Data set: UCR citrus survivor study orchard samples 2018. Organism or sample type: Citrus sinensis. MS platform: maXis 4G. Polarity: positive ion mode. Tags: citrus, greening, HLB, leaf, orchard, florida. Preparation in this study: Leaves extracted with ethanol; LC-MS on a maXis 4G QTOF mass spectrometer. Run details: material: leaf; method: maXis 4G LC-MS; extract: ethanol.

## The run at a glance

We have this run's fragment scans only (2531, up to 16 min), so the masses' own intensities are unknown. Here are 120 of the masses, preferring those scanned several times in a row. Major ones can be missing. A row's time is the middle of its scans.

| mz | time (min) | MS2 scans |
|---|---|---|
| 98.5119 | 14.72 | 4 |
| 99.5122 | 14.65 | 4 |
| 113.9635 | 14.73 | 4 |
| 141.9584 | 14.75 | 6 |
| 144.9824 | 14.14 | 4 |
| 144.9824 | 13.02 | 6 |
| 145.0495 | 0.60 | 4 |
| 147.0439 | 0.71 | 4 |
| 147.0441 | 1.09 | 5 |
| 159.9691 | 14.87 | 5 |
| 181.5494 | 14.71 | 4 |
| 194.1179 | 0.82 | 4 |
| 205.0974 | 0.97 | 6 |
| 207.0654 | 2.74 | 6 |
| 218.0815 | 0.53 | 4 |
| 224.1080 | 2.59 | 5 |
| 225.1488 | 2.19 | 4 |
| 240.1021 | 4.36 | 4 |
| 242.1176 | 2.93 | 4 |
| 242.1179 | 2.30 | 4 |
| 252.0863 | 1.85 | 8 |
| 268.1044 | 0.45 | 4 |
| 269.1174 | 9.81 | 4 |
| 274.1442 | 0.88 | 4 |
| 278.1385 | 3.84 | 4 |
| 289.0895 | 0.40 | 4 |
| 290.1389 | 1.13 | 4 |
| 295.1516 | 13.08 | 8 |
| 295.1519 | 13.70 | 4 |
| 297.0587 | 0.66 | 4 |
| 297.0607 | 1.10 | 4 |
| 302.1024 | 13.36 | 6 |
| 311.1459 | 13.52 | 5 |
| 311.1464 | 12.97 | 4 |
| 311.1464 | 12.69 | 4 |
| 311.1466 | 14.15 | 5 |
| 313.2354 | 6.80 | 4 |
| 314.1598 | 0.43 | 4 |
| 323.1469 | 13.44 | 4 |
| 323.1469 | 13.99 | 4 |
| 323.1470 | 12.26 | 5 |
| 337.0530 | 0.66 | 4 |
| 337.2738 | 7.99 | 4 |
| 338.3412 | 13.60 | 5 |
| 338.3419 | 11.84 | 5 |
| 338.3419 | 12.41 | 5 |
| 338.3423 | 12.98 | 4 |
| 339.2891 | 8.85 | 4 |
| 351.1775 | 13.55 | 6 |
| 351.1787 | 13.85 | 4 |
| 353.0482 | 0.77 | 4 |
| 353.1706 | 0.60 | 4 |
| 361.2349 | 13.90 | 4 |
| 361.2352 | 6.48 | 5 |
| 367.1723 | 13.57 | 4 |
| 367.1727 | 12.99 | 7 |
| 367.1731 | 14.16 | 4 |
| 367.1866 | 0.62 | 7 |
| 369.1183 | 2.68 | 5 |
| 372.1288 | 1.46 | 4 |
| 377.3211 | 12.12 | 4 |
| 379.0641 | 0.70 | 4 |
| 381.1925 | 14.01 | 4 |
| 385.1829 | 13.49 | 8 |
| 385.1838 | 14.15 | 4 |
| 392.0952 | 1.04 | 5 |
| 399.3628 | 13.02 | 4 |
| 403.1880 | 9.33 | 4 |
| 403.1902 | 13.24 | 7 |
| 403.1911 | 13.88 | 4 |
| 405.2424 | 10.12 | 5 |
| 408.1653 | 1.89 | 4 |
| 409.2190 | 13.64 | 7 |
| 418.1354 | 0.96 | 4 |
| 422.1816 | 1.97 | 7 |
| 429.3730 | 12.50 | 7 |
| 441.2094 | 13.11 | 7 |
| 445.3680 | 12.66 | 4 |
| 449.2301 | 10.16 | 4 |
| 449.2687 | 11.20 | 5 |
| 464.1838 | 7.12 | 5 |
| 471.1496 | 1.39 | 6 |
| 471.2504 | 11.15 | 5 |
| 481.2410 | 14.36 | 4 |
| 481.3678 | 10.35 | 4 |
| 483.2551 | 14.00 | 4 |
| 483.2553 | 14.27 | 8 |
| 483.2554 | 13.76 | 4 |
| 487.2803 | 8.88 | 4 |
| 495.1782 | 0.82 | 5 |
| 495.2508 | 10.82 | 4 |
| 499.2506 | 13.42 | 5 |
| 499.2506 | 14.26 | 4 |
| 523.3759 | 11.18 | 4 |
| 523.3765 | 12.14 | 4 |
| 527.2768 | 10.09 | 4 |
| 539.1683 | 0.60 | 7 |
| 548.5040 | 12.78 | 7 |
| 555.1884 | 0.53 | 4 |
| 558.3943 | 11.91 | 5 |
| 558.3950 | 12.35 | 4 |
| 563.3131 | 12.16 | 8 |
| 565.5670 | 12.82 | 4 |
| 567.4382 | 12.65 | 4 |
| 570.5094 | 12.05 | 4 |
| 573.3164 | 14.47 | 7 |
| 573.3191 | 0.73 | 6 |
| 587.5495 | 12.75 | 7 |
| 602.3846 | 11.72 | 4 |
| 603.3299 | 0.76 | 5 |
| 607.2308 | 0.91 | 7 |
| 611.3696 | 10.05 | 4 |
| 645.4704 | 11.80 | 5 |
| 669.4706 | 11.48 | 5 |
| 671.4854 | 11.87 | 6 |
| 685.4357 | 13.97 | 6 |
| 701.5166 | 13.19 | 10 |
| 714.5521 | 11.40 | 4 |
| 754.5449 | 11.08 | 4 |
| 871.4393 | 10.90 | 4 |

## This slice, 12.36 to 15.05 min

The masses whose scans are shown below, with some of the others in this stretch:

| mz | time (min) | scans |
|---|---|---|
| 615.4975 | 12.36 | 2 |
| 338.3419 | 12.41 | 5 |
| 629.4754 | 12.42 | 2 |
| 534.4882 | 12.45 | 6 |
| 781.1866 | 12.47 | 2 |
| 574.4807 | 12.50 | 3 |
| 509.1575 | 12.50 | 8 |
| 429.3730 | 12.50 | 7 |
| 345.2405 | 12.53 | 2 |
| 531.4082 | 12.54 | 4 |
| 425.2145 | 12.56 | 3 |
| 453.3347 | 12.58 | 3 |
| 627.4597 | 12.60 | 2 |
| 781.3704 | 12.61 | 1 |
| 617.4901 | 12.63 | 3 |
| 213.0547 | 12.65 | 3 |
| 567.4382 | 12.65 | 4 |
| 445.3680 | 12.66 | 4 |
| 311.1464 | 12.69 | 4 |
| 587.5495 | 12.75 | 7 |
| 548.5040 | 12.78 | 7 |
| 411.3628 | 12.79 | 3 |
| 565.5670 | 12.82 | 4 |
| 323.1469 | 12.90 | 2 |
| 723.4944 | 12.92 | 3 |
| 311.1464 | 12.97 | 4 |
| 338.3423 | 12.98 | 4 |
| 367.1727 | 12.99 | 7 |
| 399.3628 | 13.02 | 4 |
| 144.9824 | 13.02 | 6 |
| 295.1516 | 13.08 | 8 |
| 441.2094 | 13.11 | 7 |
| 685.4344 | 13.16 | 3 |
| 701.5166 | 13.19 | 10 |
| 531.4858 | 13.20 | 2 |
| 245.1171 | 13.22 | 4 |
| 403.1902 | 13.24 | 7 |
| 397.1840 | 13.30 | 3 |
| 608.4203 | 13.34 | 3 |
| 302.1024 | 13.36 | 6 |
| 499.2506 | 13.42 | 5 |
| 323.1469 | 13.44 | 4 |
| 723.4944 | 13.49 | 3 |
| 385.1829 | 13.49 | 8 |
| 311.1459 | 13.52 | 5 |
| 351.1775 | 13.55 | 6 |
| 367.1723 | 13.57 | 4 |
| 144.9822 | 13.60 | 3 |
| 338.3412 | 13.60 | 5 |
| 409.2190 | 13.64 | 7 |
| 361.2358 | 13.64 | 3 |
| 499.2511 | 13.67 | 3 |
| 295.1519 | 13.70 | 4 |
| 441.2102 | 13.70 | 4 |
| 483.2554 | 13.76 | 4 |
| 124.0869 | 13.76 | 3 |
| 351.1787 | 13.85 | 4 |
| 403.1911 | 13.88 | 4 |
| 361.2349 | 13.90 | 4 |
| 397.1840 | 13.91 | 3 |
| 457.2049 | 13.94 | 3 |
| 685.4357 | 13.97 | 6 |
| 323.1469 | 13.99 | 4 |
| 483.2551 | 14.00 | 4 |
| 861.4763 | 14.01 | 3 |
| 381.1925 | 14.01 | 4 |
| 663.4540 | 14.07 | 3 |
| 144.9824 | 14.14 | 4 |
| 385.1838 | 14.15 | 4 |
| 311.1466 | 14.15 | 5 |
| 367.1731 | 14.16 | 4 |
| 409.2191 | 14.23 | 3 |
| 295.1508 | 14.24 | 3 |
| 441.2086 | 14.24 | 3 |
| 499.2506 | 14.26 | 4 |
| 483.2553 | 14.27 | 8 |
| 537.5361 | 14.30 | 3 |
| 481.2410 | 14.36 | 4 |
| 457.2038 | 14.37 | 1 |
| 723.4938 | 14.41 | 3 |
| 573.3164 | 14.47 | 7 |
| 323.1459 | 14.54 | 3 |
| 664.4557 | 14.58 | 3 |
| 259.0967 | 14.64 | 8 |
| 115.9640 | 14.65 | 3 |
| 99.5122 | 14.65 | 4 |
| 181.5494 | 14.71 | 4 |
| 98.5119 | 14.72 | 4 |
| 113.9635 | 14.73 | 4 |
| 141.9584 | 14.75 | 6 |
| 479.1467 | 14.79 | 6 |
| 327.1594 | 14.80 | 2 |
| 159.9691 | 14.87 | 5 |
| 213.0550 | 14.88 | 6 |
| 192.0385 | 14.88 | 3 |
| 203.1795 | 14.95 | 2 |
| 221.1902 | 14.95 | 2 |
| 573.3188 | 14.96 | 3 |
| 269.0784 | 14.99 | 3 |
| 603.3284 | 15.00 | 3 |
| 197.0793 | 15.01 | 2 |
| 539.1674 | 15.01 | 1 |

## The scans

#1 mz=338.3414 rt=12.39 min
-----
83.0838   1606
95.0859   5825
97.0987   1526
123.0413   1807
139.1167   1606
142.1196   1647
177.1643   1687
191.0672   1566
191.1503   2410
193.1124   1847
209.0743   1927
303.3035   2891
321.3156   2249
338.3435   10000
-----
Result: Ion formula probably C22H44NO+.

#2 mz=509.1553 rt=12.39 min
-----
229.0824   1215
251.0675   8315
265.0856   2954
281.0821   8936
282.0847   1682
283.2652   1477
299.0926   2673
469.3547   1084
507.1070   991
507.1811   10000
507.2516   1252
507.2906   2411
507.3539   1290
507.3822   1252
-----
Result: Likely metal adduct ion.

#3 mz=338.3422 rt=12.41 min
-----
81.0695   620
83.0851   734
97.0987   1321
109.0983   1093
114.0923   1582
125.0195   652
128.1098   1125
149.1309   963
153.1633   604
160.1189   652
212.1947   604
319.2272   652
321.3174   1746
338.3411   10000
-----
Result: Ion formula probably C22H44NO+.

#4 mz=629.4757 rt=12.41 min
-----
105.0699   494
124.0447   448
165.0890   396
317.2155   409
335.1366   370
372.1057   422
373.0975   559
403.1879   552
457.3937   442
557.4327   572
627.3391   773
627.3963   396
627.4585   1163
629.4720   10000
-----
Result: Ion formula probably C37H66NaO6+. A better scan would help confirm this.

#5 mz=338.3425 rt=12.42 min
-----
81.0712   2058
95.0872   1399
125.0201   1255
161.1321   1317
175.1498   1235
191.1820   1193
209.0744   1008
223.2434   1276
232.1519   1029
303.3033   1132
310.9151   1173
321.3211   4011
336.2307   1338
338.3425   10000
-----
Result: Ion formula probably C22H44NO+.

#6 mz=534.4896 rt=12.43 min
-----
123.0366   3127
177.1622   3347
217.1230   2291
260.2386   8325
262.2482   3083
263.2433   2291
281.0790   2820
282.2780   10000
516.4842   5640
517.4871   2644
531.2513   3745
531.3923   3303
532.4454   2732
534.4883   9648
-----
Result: Ion formula probably C34H64NO3+.

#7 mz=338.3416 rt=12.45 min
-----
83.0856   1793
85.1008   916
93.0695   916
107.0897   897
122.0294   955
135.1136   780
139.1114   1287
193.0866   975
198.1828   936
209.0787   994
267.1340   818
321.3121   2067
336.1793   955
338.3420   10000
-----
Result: Ion formula probably C22H44NO+.

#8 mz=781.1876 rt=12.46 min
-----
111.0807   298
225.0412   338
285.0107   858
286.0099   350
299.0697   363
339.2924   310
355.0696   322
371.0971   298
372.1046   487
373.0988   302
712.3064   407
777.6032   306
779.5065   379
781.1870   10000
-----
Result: Low-mass fragments fit 111.0807 C7H11O+.

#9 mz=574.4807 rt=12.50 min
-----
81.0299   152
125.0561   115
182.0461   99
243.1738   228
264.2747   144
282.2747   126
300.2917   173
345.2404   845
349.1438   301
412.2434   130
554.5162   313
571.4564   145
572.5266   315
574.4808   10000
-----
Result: Ion formula probably C36H64NO4+. A better scan would help confirm this.

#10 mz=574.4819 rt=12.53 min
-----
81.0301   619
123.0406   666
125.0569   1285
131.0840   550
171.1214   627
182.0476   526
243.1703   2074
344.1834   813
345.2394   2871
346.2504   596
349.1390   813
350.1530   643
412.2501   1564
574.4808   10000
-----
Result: Ion formula probably C36H64NO4+. A better scan would help confirm this.

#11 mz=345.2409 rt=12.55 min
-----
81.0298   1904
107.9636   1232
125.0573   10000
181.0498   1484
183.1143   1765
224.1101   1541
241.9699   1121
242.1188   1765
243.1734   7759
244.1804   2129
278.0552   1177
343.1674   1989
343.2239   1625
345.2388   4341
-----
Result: Ion formula probably C20H34NaO3+.
Assigned peaks:
345.2388 = precursor
125.0573 = C5H10NaO2+

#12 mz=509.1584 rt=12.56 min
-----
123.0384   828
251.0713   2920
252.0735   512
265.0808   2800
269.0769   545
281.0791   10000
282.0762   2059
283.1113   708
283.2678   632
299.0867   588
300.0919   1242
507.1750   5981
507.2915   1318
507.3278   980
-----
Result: Likely metal adduct ion.

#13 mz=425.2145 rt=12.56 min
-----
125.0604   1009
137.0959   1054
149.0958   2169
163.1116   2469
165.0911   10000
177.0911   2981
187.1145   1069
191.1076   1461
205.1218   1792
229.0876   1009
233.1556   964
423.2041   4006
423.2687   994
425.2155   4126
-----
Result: Low-mass fragments fit 125.0604 C7H9O2+.

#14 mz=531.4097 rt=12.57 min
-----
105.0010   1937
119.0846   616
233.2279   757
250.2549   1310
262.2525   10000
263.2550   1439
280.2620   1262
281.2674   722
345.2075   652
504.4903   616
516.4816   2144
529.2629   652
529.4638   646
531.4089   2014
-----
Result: The ion is C30H59O5S+. A better scan would help confirm this. Some main peaks are unassigned, so the spectrum may be mixed.

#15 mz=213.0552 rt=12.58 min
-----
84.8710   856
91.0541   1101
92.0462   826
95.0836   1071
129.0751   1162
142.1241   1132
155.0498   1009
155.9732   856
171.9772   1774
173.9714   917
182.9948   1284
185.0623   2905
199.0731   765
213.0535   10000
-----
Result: Ion formula probably C13H9O3+. A better scan would help confirm this.

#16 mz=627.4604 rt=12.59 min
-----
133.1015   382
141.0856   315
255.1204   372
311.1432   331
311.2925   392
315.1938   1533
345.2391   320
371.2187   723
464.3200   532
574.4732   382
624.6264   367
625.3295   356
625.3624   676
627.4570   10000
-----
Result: Ion formula probably C37H64NaO6+. A better scan would help confirm this.

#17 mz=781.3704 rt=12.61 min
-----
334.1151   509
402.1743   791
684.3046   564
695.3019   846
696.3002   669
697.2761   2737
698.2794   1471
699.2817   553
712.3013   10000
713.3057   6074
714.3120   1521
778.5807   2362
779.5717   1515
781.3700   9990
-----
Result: C48H54NaO8+; most likely C48H54O8 as [M+Na]+. No structure assigned.
Candidates for C48H54O8 [M+Na]+, with the chance of each:
Marshdimerin, C=CC(C)(C)Oc1c2c(c(Oc3c4c(c(C(C)(C)C=C)c5oc(=O)c(C(C)(C)C=C)cc35)OC(C)(C)C=C4)c3oc(=O)c(C(C)(C)C=C)cc13)OC(C)(C)C=C2 (23%)
C=CC(C)(C)c1cc2c3c4c(c(C(C)(C)C=C)c2oc1=O)OC(C)(C)C1Oc2c5c(c(C(C)(C)C=C)c6oc(=O)c(C(C)(C)C=C)cc26)OC(C)(C)C(O3)C5C41 (3%)
not listed (74%)
Assigned peaks:
781.3700 = precursor
713.3057 = C43H46NaO8+ loss of C5H8
712.3013 = C43H45NaO8+•
697.2761 = C42H42NaO8+ loss of C6H12

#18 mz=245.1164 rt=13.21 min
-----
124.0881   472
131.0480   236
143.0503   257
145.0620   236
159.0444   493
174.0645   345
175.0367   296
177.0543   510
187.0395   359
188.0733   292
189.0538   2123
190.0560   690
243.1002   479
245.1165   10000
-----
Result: The ion is C15H17O3+.
Candidates, with the chance of each:
Osthole, COc1ccc2ccc(=O)oc2c1CC=C(C)C as [M+H]+ (8%)
7-methoxy-8-(3-methylbut-3-enyl)chromen-2-one, C=C(C)CCc1c(OC)ccc2ccc(=O)oc12 as [M+H]+ (5%)
Osthol, COc1ccc2ccc(=O)oc2c1CCC(C)(C)O as [M+H-H2O]+ (3%)
not listed (84%)
Assigned peaks:
245.1165 = precursor
189.0538 = C11H9O3+ loss of C4H8
187.0395 = C11H7O3+ loss of C4H10
177.0543 = C10H9O3+ loss of C5H8
159.0444 = C10H7O2+ loss of C5H10O
131.0480 = C9H7O+

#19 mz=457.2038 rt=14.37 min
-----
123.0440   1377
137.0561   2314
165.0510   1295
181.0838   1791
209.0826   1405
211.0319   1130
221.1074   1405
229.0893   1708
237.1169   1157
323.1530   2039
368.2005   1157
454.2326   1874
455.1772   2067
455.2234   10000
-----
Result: Ion formula probably C20H34NaO10+. This spectrum alone may not be enough to confirm it. Some main peaks are unassigned, so the spectrum may be mixed.

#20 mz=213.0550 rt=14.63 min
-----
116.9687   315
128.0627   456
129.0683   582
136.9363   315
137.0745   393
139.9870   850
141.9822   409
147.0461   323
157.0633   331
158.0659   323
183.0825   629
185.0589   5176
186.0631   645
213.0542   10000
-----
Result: The ion is C13H9O3+. May be an in-source fragment.
Assigned peaks:
213.0542 = precursor
185.0589 = C12H9O2+ loss of CO

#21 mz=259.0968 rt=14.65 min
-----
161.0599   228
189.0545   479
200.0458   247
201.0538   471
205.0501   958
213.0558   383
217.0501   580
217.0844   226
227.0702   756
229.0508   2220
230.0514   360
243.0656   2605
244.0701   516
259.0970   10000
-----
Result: C15H15O4+; most likely C15H14O4 as [M+H]+. No structure assigned.
Candidates for C15H14O4 [M+H]+, with the chance of each:
Xanthoxyletin, COc1c2c(cc3oc(=O)ccc13)OC(C)(C)C=C2 (24%)
5-Methoxyseselin, COc1cc2c(c3oc(=O)ccc13)C=CC(C)(C)O2 (7%)
not listed (69%)
Assigned peaks:
259.0970 = precursor
243.0656 = C14H11O4+ loss of CH4
229.0508 = C13H9O4+ loss of C2H6
227.0702 = C14H11O3+ loss of CH4O
217.0501 = C12H9O4+ loss of C3H6
213.0558 = C13H9O3+ loss of C2H6O
205.0501 = C11H9O4+ loss of C4H6
201.0538 = C12H9O3+ loss of C3H6O
189.0545 = C11H9O3+ loss of C4H6O
161.0599 = C10H9O2+ loss of C5H6O2

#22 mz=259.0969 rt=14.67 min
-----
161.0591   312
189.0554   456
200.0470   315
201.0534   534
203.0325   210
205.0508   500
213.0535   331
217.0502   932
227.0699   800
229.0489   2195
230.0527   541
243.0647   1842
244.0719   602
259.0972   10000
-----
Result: C15H15O4+; most likely C15H14O4 as [M+H]+. No structure assigned.
Candidates for C15H14O4 [M+H]+, with the chance of each:
Xanthoxyletin, COc1c2c(cc3oc(=O)ccc13)OC(C)(C)C=C2 (24%)
5-Methoxyseselin, COc1cc2c(c3oc(=O)ccc13)C=CC(C)(C)O2 (7%)
not listed (69%)
Assigned peaks:
259.0972 = precursor
244.0719 = C14H12O4+•
243.0647 = C14H11O4+ loss of CH4
229.0489 = C13H9O4+ loss of C2H6
227.0699 = C14H11O3+ loss of CH4O
217.0502 = C12H9O4+ loss of C3H6
213.0535 = C13H9O3+ loss of C2H6O
205.0508 = C11H9O4+ loss of C4H6
203.0325 = C11H7O4+ loss of C4H8
201.0534 = C12H9O3+ loss of C3H6O
200.0470 = C12H8O3+•
189.0554 = C11H9O3+ loss of C4H6O
161.0591 = C10H9O2+ loss of C5H6O2

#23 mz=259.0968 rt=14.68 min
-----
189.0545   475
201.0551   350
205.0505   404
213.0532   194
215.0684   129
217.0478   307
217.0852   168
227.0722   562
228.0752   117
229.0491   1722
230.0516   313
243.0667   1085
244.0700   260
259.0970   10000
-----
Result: C15H15O4+; most likely C15H14O4 as [M+H]+. No structure assigned. Class: Coumarins and derivatives.
Candidates for C15H14O4 [M+H]+, with the chance of each:
Xanthoxyletin, COc1c2c(cc3oc(=O)ccc13)OC(C)(C)C=C2 (24%)
5-Methoxyseselin, COc1cc2c(c3oc(=O)ccc13)C=CC(C)(C)O2 (7%)
not listed (69%)
Assigned peaks:
259.0970 = precursor
243.0667 = C14H11O4+ loss of CH4
229.0491 = C13H9O4+ loss of C2H6
217.0852 = C13H13O3+ loss of C2H2O
213.0532 = C13H9O3+ loss of C2H6O
205.0505 = C11H9O4+ loss of C4H6
201.0551 = C12H9O3+ loss of C3H6O
189.0545 = C11H9O3+ loss of C4H6O

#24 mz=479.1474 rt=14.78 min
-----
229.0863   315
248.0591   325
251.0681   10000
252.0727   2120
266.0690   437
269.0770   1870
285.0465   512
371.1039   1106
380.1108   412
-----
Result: The ion is C28H24NaO6+.
Assigned peaks:
371.1039 = C25H16NaO2+
269.0770 = C14H14NaO4+
251.0681 = C14H12NaO3+

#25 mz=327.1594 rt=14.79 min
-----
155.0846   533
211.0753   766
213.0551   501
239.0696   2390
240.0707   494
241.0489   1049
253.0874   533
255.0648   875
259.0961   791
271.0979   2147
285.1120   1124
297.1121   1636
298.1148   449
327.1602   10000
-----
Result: C20H23O4+; most likely C20H22O4 as [M+H]+. No structure assigned.
Candidates for C20H22O4 [M+H]+, with the chance of each:
Dentatin, C=CC(C)(C)c1c2c(c(OC)c3ccc(=O)oc13)C=CC(C)(C)O2 (29%)
C=CC(C)(C)c1c(OC)c2c(c3ccc(=O)oc13)OC(C)(C)C=C2 (17%)
not listed (54%)
Assigned peaks:
327.1602 = precursor
297.1121 = C18H17O4+ loss of C2H6
285.1120 = C17H17O4+ loss of C3H6
271.0979 = C16H15O4+ loss of C4H8
259.0961 = C15H15O4+ loss of C5H8
255.0648 = C15H11O4+ loss of C5H12
253.0874 = C16H13O3+ loss of C4H10O
241.0489 = C14H9O4+ loss of C6H14
239.0696 = C15H11O3+ loss of C5H12O
213.0551 = C13H9O3+
211.0753 = C14H11O2+
155.0846 = C12H11+

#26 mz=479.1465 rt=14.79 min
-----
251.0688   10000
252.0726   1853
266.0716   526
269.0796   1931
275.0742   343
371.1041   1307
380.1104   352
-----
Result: The ion is C28H24NaO6+. Class: Coumarins and derivatives.

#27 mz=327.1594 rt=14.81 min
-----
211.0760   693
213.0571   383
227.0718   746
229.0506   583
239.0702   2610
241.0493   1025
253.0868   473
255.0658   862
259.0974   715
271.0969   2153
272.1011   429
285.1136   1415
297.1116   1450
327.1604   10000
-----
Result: C20H23O4+; most likely C20H22O4 as [M+H]+. No structure assigned.
Candidates for C20H22O4 [M+H]+, with the chance of each:
Dentatin, C=CC(C)(C)c1c2c(c(OC)c3ccc(=O)oc13)C=CC(C)(C)O2 (29%)
C=CC(C)(C)c1c(OC)c2c(c3ccc(=O)oc13)OC(C)(C)C=C2 (17%)
not listed (54%)
Assigned peaks:
327.1604 = precursor
297.1116 = C18H17O4+ loss of C2H6
285.1136 = C17H17O4+ loss of C3H6
271.0969 = C16H15O4+ loss of C4H8
259.0974 = C15H15O4+ loss of C5H8
255.0658 = C15H11O4+ loss of C5H12
253.0868 = C16H13O3+ loss of C4H10O
241.0493 = C14H9O4+ loss of C6H14
239.0702 = C15H11O3+ loss of C5H12O
229.0506 = C13H9O4+ loss of C7H14
211.0760 = C14H11O2+

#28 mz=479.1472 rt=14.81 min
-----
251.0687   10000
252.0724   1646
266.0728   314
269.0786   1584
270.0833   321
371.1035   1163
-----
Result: The ion is C28H24NaO6+. Class: Coumarins and derivatives.
Assigned peaks:
371.1035 = C25H16NaO2+
269.0786 = C14H14NaO4+

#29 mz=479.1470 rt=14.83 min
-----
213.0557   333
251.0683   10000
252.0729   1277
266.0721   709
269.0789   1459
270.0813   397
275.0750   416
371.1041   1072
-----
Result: The ion is C28H24NaO6+. Class: Coumarins and derivatives.
Assigned peaks:
269.0789 = C14H14NaO4+
251.0683 = C14H12NaO3+

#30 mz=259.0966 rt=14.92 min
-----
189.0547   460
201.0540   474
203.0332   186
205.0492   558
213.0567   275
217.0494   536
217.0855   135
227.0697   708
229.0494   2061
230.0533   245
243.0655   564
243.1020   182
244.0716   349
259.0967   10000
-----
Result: C15H15O4+; most likely C15H14O4 as [M+H]+. No structure assigned. Class: Coumarins and derivatives.
Candidates for C15H14O4 [M+H]+, with the chance of each:
Xanthoxyletin, COc1c2c(cc3oc(=O)ccc13)OC(C)(C)C=C2 (24%)
5-Methoxyseselin, COc1cc2c(c3oc(=O)ccc13)C=CC(C)(C)O2 (7%)
not listed (69%)
Assigned peaks:
259.0967 = precursor
244.0716 = C14H12O4+•
243.0655 = C14H11O4+ loss of CH4
229.0494 = C13H9O4+ loss of C2H6
227.0697 = C14H11O3+ loss of CH4O
217.0855 = C13H13O3+ loss of C2H2O
217.0494 = C12H9O4+ loss of C3H6
205.0492 = C11H9O4+ loss of C4H6
203.0332 = C11H7O4+ loss of C4H8
201.0540 = C12H9O3+ loss of C3H6O
189.0547 = C11H9O3+ loss of C4H6O

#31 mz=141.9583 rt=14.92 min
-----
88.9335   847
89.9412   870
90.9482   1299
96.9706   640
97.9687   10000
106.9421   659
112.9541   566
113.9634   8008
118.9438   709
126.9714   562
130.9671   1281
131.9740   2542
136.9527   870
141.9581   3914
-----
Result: Likely inorganic or metal-containing ion.

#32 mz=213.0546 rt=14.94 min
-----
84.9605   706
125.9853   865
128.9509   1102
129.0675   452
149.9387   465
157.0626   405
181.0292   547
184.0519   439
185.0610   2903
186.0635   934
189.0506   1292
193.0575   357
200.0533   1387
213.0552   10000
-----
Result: The ion is C13H9O3+. May be an in-source fragment.

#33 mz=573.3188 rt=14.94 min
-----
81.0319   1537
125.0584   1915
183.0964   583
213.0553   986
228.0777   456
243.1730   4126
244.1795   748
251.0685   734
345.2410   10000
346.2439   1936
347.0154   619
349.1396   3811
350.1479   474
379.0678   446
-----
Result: Ion formula probably C34H46NaO6+.
Assigned peaks:
349.1396 = C20H22NaO4+
213.0553 = C13H9O3+
81.0319 = C3H6NaO+

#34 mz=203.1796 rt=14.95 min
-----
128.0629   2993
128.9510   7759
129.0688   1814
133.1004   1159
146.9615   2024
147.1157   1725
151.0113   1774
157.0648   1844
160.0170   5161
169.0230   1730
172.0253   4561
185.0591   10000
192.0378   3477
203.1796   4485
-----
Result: The ion is C15H23+. Another ion of the same compound would help confirm this. Some main peaks are unassigned, so the spectrum may be mixed.

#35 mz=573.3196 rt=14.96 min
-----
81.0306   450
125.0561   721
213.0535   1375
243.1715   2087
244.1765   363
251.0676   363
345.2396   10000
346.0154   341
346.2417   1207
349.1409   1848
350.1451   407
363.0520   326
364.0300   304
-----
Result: Ion formula probably C34H46NaO6+.
Assigned peaks:
349.1409 = C20H22NaO4+
345.2396 = C20H34NaO3+
243.1715 = C15H24NaO+
81.0306 = C3H6NaO+

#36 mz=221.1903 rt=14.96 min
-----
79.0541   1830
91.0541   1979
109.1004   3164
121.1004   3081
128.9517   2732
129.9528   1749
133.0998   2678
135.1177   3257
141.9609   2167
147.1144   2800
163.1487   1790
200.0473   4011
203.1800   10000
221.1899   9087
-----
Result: The ion is C15H25O+.

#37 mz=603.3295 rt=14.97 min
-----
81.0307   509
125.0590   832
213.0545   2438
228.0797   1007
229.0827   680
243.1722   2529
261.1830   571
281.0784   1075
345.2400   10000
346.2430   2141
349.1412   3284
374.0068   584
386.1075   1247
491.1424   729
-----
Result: Ion formula probably C35H48NaO7+.
Assigned peaks:
345.2400 = C20H34NaO3+
281.0784 = C15H14NaO4+
261.1830 = C15H26NaO2+
243.1722 = C15H24NaO+
229.0827 = C12H14NaO3+
213.0545 = C13H9O3+
125.0590 = C7H9O2+
81.0307 = C3H6NaO+

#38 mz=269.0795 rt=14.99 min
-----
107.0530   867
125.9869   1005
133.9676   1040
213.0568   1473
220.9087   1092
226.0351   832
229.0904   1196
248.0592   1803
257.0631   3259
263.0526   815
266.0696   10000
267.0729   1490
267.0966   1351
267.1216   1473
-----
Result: Ion formula probably C16H13O4+. A better scan would help confirm this. Some main peaks are unassigned, so the spectrum may be mixed.

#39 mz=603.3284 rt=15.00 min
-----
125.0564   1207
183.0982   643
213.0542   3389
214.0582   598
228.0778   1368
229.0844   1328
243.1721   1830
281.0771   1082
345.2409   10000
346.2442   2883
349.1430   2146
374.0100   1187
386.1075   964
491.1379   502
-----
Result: Ion formula probably C35H48NaO7+.
Assigned peaks:
281.0771 = C15H14NaO4+
243.1721 = C15H24NaO+
228.0778 = C14H12O3+•
213.0542 = C13H9O3+
183.0982 = C8H16NaO3+
125.0564 = C5H10NaO2+

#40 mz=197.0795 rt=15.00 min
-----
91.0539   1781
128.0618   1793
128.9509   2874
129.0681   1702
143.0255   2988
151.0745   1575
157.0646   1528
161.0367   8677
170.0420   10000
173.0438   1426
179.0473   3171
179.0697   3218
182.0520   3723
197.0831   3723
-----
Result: Ion formula probably C10H13O4+. This spectrum alone may not be enough to confirm it. Some main peaks are unassigned, so the spectrum may be mixed.

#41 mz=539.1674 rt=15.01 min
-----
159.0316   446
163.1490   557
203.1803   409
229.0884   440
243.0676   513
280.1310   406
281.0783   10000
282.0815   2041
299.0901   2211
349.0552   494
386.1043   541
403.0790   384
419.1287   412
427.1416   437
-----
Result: The ion is C30H28NaO8+.
Assigned peaks:
419.1287 = C28H19O4+
281.0783 = C15H14NaO4+
163.1490 = C12H19+

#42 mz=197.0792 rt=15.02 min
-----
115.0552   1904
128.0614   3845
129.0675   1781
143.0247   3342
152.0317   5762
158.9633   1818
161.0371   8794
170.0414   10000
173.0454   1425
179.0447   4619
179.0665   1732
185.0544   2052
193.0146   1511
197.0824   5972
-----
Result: No confident match or formula.

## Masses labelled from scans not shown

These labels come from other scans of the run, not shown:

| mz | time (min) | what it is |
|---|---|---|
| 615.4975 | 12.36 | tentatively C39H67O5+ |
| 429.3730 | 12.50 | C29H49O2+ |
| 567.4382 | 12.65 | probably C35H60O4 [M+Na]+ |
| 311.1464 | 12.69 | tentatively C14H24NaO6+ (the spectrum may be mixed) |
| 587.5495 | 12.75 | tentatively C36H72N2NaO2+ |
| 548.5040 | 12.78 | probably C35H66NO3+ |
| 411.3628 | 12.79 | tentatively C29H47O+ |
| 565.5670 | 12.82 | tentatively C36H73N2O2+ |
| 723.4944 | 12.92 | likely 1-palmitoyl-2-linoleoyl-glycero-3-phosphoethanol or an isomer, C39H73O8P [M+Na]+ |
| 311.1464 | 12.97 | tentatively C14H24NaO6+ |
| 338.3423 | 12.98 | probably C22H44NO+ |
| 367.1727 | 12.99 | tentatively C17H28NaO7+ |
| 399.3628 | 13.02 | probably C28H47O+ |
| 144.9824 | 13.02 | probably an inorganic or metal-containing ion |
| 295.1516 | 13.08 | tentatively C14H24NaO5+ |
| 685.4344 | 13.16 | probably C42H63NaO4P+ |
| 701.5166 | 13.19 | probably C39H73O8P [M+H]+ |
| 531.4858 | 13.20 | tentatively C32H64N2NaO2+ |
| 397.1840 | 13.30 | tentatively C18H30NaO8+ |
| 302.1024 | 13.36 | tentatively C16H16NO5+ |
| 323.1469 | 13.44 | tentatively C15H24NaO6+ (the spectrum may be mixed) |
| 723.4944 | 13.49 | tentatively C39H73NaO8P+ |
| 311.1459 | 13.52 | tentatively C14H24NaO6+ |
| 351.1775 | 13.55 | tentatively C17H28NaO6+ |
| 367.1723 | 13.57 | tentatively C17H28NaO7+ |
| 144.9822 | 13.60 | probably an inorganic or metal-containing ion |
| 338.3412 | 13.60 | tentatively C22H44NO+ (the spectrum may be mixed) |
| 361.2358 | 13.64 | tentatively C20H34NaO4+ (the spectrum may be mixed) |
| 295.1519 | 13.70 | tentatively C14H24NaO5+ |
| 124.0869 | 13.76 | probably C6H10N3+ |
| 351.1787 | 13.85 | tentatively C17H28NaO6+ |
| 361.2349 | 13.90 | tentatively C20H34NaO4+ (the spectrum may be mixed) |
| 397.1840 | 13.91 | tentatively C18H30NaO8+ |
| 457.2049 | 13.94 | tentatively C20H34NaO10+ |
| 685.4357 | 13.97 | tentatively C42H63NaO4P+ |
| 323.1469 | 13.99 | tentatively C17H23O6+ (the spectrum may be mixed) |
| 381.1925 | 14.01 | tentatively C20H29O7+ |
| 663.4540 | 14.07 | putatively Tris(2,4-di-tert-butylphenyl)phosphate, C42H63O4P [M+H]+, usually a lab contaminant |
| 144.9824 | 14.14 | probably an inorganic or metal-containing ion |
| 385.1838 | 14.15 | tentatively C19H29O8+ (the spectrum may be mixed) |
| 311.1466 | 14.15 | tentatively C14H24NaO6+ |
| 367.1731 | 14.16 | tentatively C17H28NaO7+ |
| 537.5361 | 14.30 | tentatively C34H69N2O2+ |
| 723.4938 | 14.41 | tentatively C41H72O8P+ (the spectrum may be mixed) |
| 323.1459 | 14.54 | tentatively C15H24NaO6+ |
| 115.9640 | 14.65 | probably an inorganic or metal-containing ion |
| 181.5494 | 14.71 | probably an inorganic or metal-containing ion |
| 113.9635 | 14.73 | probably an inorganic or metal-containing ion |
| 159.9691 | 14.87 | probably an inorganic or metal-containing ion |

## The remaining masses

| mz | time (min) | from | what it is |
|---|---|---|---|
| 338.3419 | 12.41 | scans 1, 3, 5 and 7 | tentatively C22H44NO+ |
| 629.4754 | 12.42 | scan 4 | tentatively C37H66NaO6+ |
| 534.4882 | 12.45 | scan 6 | tentatively C34H64NO3+ |
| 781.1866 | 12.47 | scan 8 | unknown |
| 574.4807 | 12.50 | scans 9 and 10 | tentatively C36H64NO4+ |
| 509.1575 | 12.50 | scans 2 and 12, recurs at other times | probably a metal adduct ion (perhaps background, or a peak's tail) |
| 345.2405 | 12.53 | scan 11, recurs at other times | tentatively C20H34NaO3+ (perhaps background, or a peak's tail) |
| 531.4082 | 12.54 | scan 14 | probably C30H59O5S+ (the spectrum may be mixed) |
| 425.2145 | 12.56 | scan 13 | unknown |
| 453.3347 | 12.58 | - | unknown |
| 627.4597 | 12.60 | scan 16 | tentatively C37H64NaO6+ |
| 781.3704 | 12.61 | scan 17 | probably C48H54O8 [M+Na]+ |
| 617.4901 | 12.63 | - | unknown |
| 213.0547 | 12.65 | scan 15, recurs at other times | tentatively C13H9O3+ (perhaps background, or a peak's tail) |
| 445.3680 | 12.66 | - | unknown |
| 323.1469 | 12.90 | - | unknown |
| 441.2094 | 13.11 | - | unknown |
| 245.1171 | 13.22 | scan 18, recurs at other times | C15H17O3+ (perhaps background, or a peak's tail) |
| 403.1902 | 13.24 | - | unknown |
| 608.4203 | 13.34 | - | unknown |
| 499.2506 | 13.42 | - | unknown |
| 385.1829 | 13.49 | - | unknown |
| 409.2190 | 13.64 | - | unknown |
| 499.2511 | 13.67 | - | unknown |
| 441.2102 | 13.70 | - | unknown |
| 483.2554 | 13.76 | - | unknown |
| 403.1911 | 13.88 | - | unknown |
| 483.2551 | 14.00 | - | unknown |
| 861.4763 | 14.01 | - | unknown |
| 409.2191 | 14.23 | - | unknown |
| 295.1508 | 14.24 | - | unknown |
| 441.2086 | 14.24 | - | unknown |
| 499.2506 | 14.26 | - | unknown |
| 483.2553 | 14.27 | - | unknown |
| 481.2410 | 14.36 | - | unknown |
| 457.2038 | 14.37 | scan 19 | tentatively C20H34NaO10+ (the spectrum may be mixed) |
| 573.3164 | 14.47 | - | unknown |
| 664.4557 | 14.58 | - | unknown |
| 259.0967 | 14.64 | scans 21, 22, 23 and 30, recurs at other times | probably C15H14O4 [M+H]+ (perhaps background, or a peak's tail) |
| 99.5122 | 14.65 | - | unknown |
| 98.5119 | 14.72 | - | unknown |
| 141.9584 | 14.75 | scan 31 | probably an inorganic or metal-containing ion |
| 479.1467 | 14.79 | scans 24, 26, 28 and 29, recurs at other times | C28H24NaO6+ (perhaps background, or a peak's tail) |
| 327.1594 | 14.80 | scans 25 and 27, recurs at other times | probably C20H22O4 [M+H]+ (perhaps background, or a peak's tail) |
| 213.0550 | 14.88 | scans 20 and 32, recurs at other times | C13H9O3+ (perhaps background, or a peak's tail) |
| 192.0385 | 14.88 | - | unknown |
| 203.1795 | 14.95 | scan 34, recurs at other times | probably C15H23+ (the spectrum may be mixed) (perhaps background, or a peak's tail) |
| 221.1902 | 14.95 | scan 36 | probably C15H25O+ |
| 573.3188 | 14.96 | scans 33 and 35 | tentatively C34H46NaO6+ |
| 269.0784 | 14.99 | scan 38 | tentatively C16H13O4+ (the spectrum may be mixed) |
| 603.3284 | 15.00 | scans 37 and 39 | tentatively C35H48NaO7+ |
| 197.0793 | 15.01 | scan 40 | tentatively C10H13O4+ (the spectrum may be mixed) |
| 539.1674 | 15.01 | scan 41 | C30H28NaO8+ |